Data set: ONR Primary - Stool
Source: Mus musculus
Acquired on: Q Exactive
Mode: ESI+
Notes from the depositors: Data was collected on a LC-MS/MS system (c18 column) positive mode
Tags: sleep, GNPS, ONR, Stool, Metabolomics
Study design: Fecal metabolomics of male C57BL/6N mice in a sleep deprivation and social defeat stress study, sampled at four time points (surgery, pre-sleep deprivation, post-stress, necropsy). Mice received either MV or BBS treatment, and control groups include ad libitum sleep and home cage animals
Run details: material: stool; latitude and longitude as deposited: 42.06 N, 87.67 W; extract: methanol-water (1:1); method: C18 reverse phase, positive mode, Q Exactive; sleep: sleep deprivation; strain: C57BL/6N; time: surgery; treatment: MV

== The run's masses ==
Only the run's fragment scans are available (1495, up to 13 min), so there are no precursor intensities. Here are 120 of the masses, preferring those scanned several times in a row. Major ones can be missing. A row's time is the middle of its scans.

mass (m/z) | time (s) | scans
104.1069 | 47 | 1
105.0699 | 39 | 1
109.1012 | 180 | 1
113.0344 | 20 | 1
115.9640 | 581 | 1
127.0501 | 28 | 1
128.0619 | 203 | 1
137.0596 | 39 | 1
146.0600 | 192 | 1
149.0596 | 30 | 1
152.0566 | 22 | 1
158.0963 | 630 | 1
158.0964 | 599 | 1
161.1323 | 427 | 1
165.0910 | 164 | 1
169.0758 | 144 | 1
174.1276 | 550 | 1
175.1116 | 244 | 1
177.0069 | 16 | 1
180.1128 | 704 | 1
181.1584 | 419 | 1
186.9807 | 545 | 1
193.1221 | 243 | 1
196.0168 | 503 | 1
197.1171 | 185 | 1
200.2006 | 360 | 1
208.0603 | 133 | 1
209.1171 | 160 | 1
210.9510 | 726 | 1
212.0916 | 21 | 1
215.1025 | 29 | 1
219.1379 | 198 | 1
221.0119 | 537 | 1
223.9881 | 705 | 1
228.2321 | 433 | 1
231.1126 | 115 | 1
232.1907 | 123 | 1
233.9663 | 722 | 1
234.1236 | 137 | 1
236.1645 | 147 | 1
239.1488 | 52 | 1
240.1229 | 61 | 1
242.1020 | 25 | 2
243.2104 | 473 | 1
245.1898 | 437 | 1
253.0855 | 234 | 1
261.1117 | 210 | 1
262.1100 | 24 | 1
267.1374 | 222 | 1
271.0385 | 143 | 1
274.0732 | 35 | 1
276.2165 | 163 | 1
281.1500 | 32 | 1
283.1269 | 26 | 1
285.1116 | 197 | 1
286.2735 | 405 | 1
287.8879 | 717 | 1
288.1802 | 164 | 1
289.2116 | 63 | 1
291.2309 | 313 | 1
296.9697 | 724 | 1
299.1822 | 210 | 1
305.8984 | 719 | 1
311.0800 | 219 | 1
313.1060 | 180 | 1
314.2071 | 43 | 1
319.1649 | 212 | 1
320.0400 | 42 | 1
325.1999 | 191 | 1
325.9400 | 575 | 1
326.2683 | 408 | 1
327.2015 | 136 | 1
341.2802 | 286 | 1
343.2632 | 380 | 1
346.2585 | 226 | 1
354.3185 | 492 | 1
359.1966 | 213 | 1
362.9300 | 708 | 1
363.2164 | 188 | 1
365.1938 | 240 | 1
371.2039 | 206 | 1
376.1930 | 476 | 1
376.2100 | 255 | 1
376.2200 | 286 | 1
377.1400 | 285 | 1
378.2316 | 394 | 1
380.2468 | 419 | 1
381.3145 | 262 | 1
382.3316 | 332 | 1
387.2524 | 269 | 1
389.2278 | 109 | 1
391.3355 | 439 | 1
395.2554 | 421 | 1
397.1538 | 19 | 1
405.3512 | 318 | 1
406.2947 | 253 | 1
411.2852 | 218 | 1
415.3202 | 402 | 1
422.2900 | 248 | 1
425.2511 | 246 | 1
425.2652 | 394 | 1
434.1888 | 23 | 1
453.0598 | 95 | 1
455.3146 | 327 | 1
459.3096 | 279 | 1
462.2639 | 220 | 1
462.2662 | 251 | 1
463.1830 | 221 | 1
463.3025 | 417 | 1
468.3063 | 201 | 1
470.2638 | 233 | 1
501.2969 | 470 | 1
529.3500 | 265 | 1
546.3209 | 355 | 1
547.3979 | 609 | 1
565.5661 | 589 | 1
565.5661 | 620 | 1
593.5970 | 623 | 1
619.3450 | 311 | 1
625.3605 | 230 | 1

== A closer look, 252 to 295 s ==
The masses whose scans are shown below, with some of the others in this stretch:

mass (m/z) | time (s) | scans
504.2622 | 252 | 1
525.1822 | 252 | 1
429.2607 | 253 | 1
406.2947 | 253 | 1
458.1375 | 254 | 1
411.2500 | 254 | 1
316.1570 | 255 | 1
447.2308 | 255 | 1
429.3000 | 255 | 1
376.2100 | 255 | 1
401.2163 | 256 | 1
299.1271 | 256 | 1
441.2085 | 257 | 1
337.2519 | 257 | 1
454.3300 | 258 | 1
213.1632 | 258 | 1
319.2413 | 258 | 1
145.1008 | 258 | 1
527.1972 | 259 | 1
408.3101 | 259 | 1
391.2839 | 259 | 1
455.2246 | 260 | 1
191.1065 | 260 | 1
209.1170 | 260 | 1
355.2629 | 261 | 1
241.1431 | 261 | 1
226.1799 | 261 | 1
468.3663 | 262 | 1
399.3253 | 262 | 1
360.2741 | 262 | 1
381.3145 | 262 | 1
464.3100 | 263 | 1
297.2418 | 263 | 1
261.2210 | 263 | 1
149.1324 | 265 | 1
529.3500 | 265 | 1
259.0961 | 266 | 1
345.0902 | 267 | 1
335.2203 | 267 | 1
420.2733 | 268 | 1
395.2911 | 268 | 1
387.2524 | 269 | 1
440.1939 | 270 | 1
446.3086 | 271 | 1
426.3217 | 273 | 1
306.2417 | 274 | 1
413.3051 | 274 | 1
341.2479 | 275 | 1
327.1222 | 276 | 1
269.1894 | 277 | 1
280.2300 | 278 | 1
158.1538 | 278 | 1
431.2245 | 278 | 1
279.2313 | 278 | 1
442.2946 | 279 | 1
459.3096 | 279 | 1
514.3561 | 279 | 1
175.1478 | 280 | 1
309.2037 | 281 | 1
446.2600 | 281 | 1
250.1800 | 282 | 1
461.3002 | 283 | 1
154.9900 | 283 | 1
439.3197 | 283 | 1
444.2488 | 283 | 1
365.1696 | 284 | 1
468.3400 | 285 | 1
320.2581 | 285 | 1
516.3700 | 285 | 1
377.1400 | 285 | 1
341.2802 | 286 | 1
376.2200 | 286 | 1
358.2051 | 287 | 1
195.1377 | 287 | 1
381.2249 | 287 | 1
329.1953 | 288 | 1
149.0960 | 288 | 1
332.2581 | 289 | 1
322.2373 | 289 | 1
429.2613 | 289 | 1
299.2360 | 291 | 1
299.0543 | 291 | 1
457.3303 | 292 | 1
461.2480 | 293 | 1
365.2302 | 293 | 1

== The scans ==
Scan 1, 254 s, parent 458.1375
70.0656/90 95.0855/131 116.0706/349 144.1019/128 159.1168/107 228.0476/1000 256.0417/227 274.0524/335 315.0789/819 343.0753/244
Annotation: Fragment formulas: 315.0789 C16H15N2O3S+, 274.0524 C14H12NO3S+, 228.0476 C13H10NOS+, 116.0706 C5H10NO2+. Ion formula probably C22H24N3O6S+. (p = 0.65).
Ranked candidates for C22H23N3O6S [M+H]+:
- 0.16 O=C(NC(CO)C(=O)N1CCCC1C(=O)O)C1CSC(c2ccc3ccccc3c2O)=N1 (in silico)
- 0.84 not listed

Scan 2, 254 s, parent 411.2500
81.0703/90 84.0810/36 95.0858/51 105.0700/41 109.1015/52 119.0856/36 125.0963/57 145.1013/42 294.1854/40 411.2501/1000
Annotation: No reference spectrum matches. No confident formula. By mass alone: 145.1013 C11H13+, 125.0963 C8H13O+, 109.1015 C8H13+, 95.0858 C7H11+, 81.0703 C6H9+.

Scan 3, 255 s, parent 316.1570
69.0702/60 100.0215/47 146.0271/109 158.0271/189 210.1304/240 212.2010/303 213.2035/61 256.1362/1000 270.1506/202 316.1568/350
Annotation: Ion formula probably C15H26NO4S+. A better scan would help confirm this. (p = 0.75)

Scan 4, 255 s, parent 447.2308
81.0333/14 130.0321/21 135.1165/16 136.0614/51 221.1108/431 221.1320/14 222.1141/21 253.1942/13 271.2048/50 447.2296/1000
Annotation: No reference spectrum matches. Candidate ion formulas, none certain: C24H35N2O4S+ 0.24. By mass alone: 136.0614 C5H6N5+.

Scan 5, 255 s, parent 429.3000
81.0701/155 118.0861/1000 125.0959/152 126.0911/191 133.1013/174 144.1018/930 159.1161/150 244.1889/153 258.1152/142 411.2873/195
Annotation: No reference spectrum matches. No confident formula. By mass alone: 144.1018 C7H14NO2+, 133.1013 C10H13+, 126.0911 C7H12NO+, 118.0861 C5H12NO2+, 81.0701 C6H9+.

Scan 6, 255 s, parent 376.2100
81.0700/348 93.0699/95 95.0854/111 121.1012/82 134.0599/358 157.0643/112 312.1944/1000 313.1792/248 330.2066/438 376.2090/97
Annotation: Ion formula probably C21H30NO5+. (p = 0.79)

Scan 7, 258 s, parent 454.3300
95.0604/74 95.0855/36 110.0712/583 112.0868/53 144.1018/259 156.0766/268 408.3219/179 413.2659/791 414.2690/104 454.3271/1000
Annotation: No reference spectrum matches. No confident formula. By mass alone: 156.0766 C6H10N3O2+, 144.1018 C7H14NO2+, 112.0868 C5H10N3+, 110.0712 C5H8N3+, 95.0604 C5H7N2+. Often a marker: 110.0712 (histidine immonium); isomers are possible.

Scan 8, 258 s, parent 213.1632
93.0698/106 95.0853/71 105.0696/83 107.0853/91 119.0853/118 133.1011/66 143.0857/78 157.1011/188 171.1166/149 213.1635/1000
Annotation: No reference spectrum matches. No confident formula. Mass differences fit C3H6 to 171.1166, C4H8 to 157.1011. By mass alone: 171.1166 C13H15+, 157.1011 C12H13+, 119.0853 C9H11+, 107.0853 C8H11+, 93.0698 C7H9+.

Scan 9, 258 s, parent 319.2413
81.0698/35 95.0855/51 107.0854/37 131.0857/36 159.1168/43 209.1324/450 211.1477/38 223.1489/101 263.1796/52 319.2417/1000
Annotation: Ion formula probably C24H31+. (p = 0.69)

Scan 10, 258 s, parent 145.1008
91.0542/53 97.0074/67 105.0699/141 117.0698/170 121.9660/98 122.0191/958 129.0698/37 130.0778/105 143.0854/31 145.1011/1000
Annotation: Composition C11H13+; not identified further.

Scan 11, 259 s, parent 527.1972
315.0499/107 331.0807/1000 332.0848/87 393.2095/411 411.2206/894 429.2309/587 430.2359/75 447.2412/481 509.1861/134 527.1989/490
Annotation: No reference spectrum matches. No confident formula. Mass differences fit H2O to 509.1861, SO3 to 447.2412.

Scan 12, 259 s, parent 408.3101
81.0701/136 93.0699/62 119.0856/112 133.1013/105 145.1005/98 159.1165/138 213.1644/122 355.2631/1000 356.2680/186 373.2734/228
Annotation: [M+NH4]+ of C24H38O4; a weak lead is 7alpha-hydroxy-3-oxo-5beta-cholan-24-oate, CC(CCC(=O)O)C1CCC2C3C(O)CC4CC(=O)CCC4(C)C3CCC12C or something close to it. (p = 0.66) Likely class: Steroids and steroid derivatives.

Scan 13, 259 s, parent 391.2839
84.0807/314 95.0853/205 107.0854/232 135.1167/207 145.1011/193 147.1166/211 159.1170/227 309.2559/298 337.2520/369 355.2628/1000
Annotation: Comes out with scan 12, and the two masses fit one molecule, C24H38O4, as [M+NH4]+ there and [M+H]+ here. Without that clue: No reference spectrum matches. No confident formula. Mass differences fit 2 H2O to 355.2628, 3 H2O to 337.2520. By mass alone: 159.1170 C12H15+, 147.1166 C11H15+, 135.1167 C10H15+, 107.0854 C8H11+, 84.0807 C5H10N+. Often a marker: 84.0807 (lysine or pipecolate immonium); isomers are possible.

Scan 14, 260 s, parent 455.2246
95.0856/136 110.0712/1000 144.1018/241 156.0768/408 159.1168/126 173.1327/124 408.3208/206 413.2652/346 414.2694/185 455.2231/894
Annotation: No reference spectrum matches. No confident formula. By mass alone: 159.1168 C12H15+, 156.0768 C6H10N3O2+, 144.1018 C7H14NO2+, 110.0712 C5H8N3+, 95.0856 C7H11+. Often a marker: 110.0712 (histidine immonium); isomers are possible.

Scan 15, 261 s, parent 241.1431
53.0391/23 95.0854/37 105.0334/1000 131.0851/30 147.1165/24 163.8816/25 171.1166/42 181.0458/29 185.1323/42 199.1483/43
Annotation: C13H21O4+; most likely C13H20O4 as [M+H]+. No structure assigned. A better scan would help confirm this. (p = 0.76)

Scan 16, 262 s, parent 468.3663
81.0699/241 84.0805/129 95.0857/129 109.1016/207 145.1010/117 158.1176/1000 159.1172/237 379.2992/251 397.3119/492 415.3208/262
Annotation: Ion formula probably C27H50NO5+. (p = 0.70) Likely class: Steroids and steroid derivatives.

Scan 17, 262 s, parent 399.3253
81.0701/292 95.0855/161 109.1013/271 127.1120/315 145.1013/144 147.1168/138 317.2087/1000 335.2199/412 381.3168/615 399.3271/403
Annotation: Composition C27H43O2+; not identified further.

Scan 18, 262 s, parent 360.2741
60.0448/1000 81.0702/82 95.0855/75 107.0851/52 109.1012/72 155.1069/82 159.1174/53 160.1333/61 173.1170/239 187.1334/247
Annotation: C19H38NO5+; most likely C19H37NO5 as [M+H]+. No structure assigned. (p = 0.83)

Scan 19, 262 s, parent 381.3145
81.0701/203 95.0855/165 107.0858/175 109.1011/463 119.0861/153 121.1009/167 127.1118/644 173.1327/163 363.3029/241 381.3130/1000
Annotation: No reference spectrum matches. No confident formula. By mass alone: 127.1118 C8H15O+, 121.1009 C9H13+, 109.1011 C8H13+, 107.0858 C8H11+, 81.0701 C6H9+.

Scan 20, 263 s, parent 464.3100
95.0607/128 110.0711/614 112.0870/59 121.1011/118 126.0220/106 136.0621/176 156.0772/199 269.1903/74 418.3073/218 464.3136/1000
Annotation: Ion formula probably C25H42N3O5+. A better scan would help confirm this. (p = 0.89)

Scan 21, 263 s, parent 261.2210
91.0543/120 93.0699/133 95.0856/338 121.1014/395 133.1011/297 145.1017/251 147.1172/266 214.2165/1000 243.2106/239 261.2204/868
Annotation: Composition C18H29O+; not identified further. (p = 1.00)

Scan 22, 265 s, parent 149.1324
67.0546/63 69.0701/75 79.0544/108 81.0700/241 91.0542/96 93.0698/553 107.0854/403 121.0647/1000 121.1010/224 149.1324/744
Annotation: Composition C11H17+; not identified further. (p = 1.00)

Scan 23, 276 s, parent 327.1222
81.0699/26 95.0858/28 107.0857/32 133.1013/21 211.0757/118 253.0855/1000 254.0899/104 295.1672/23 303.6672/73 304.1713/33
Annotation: C19H19O5+; most likely C19H18O5 as [M+H]+. No structure assigned. (p = 0.81)

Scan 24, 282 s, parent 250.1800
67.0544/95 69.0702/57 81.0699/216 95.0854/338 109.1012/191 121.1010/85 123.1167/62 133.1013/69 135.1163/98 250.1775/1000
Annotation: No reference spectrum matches. Candidate ion formulas, none certain: C15H24NO2+ 0.88. If right, neutral C15H23NO2, [M+H]+. By mass alone: 135.1163 C10H15+, 109.1012 C8H13+, 95.0854 C7H11+, 81.0699 C6H9+, 67.0544 C5H7+.

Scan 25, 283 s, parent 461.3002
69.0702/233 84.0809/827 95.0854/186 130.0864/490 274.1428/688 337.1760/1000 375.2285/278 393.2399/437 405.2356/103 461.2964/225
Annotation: Assigned ions: 337.1760 C17H25N2O5+, 84.0809 C5H10N+. C26H41N2O5+; most likely C26H40N2O5 as [M+H]+. No structure assigned. (p = 0.87)

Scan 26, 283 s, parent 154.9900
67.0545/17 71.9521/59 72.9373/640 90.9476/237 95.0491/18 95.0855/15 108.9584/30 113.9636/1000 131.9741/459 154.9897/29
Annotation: Reads as inorganic or metal-containing ion. (p = 0.80)

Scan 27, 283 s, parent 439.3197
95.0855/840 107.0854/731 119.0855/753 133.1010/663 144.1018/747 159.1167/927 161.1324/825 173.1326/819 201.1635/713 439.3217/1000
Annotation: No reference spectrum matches. No confident formula. By mass alone: 173.1326 C13H17+, 161.1324 C12H17+, 159.1167 C12H15+, 119.0855 C9H11+, 95.0855 C7H11+.

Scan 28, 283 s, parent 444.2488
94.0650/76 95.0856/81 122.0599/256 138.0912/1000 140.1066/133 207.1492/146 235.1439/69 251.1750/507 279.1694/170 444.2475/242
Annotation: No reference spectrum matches. Candidate ion formulas, none certain: C24H34N3O5+ 0.61. If right, neutral C24H33N3O5, [M+H]+. Under C24H34N3O5+: peaks explained: 251.1750 C14H23N2O2+, 138.0912 C8H12NO+.

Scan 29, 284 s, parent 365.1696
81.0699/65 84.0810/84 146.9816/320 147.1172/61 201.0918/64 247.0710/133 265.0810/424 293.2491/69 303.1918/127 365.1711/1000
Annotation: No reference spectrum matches. No confident formula. By mass alone: 147.1172 C11H15+, 84.0810 C5H10N+, 81.0699 C6H9+. Often a marker: 84.0810 (lysine or pipecolate immonium); isomers are possible.

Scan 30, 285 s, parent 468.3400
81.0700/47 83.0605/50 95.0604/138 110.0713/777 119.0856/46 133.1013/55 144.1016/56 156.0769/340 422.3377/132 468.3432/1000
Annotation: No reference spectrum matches. No confident formula. By mass alone: 156.0769 C6H10N3O2+, 144.1016 C7H14NO2+, 133.1013 C10H13+, 110.0713 C5H8N3+, 95.0604 C5H7N2+. Often a marker: 110.0713 (histidine immonium); isomers are possible.

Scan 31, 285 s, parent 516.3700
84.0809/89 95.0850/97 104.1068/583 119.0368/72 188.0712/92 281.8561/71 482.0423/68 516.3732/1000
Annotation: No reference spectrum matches. No confident formula. By mass alone: 104.1068 C5H14NO+, 95.0850 C7H11+, 84.0809 C5H10N+. Often a marker: 104.1068 (choline), 84.0809 (lysine or pipecolate immonium); isomers are possible.

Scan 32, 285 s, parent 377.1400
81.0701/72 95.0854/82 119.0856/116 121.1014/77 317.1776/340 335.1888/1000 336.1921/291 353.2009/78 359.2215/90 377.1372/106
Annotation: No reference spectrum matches. No confident formula. By mass alone: 121.1014 C9H13+, 119.0856 C9H11+, 95.0854 C7H11+, 81.0701 C6H9+.

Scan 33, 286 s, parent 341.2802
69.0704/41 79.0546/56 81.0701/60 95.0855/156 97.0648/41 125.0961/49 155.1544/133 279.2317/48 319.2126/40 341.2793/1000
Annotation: Ion formula probably C19H37N2O3+. A better scan would help confirm this. (p = 0.83)

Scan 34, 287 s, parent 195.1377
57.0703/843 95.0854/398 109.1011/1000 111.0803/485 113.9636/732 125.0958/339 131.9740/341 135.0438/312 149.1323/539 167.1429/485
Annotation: Fragment formulas: 167.1429 C11H19O+, 149.1323 C11H17+, 111.0803 C7H11O+, 109.1011 C8H13+, 95.0854 C7H11+, 57.0703 C4H9+. C12H19O2+; most likely C12H18O2 as [M+H]+. No structure assigned. (p = 0.73)

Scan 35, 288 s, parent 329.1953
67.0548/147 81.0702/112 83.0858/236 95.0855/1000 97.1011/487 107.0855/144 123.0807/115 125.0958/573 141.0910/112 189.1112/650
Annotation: Assigned ions: 189.1112 C9H17O4+, 125.0958 C8H13O+, 97.1011 C7H13+, 95.0855 C7H11+, 83.0858 C6H11+, 67.0548 C5H7+. C17H29O6+; most likely C17H28O6 as [M+H]+. No structure assigned. (p = 0.79)

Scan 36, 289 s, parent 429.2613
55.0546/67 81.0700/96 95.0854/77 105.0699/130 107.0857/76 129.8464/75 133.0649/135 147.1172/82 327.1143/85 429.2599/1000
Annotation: Fragments: 147.1172 C11H15+, 133.0649 C9H9O+, 107.0857 C8H11+, 105.0699 C8H9+, 95.0854 C7H11+, 81.0700 C6H9+. Ion formula probably C24H38NaO5+. (p = 0.82)

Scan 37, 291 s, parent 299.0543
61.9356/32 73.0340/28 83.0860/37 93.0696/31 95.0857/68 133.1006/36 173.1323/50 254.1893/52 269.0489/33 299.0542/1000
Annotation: Composition C16H11O6+; not identified further. A better scan would help confirm this.

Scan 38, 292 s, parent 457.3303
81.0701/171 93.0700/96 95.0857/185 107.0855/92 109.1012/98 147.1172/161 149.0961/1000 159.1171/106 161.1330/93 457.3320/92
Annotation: Composition C29H45O4+; not identified further. A better scan would help confirm this. (p = 0.95).
Ranked candidates for C29H44O4 [M+H]+:
- 0.11 30-Norhederagenin, C=C1CCC2(C(=O)O)CCC3(C)C(=CCC4C5(C)CCC(O)C(C)(CO)C5CCC43C)C2C1
- 0.04 CC1=C2C3=CCC4C5(C)CC(O)C(O)C(C)C5CCC4(C)C3(C)CCC2(C(=O)O)CCC1C
- 0.85 not listed

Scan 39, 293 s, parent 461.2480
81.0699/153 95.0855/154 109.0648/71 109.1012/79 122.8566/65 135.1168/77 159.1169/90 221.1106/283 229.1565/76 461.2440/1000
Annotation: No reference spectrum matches. No confident formula. By mass alone: 159.1169 C12H15+, 135.1168 C10H15+, 109.1012 C8H13+, 95.0855 C7H11+, 81.0699 C6H9+.

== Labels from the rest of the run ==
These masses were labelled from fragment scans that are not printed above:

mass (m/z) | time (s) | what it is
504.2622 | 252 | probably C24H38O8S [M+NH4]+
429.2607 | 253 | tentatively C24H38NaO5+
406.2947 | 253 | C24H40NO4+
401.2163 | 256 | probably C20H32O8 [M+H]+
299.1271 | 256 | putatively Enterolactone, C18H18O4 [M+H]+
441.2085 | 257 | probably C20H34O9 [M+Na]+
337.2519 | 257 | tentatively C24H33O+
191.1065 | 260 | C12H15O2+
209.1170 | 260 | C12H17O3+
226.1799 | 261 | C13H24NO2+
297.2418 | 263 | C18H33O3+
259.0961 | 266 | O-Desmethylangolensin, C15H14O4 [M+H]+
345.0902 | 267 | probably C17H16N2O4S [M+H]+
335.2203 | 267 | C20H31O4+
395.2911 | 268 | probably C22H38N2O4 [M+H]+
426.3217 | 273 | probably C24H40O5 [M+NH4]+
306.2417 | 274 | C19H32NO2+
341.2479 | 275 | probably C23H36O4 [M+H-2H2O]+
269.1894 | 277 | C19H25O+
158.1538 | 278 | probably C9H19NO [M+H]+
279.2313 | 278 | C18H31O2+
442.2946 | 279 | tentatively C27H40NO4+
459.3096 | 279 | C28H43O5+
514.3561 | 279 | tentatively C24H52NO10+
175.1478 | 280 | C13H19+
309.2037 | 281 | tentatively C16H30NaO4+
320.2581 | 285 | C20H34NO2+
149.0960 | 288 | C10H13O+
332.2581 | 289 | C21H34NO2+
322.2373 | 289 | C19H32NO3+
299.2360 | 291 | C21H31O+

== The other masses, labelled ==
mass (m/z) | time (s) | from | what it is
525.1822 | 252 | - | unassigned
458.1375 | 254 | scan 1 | tentatively C22H24N3O6S+
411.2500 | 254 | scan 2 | unassigned
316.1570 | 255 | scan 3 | tentatively C15H26NO4S+
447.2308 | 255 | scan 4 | unassigned
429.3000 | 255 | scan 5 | unassigned
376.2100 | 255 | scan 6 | tentatively C21H30NO5+
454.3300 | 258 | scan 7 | unassigned
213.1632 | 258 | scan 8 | unassigned
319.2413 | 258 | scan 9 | tentatively C24H31+
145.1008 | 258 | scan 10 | probably C11H13+
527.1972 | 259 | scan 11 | unassigned
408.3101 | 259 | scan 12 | tentatively 7alpha-hydroxy-3-oxo-5beta-cholan-24-oate or an isomer, C24H38O4 [M+NH4]+
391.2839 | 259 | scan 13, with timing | probably [M+H]+ of the molecule that gives 408.3101 (tentatively 7alpha-hydroxy-3-oxo-5beta-cholan-24-oate or an isomer)
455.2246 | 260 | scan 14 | unassigned
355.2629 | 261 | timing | probably [M+H-2H2O]+ of the molecule that gives 408.3101 (tentatively 7alpha-hydroxy-3-oxo-5beta-cholan-24-oate or an isomer)
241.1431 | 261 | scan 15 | probably C13H20O4 [M+H]+
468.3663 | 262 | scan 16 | tentatively C27H50NO5+
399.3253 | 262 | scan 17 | probably C27H43O2+
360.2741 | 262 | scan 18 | probably C19H37NO5 [M+H]+
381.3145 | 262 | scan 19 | unassigned
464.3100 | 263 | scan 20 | tentatively C25H42N3O5+
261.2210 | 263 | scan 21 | C18H29O+
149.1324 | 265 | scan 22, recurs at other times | C11H17+ (perhaps background, or a peak's tail)
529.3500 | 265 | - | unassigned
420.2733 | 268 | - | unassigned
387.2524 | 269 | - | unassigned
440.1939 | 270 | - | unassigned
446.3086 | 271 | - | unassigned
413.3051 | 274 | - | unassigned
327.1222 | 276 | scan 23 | probably C19H18O5 [M+H]+
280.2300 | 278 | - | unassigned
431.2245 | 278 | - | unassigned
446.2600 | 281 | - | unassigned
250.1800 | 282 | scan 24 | unassigned
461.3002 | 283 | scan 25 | probably C26H40N2O5 [M+H]+
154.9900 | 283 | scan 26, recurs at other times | probably an inorganic or metal-containing ion (perhaps background, or a peak's tail)
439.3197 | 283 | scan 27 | unassigned
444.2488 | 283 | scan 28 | unassigned
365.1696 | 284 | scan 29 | unassigned
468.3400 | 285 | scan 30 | unassigned
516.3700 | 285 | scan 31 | unassigned
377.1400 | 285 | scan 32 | unassigned
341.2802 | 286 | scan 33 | tentatively C19H37N2O3+
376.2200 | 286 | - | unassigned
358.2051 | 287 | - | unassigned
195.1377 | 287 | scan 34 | probably C12H18O2 [M+H]+
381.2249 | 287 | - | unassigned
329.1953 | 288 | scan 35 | probably C17H28O6 [M+H]+
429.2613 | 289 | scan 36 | tentatively C24H38NaO5+
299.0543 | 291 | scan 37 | probably C16H11O6+
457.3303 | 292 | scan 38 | probably C29H45O4+
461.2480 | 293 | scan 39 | unassigned
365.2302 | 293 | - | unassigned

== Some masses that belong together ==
- At 259 s, 3 masses probably come from one molecule, tentatively 7alpha-hydroxy-3-oxo-5beta-cholan-24-oate or an isomer (C24H38O4): 408.3101 [M+NH4]+, 391.2839 [M+H]+ and 355.2629 [M+H-2H2O]+.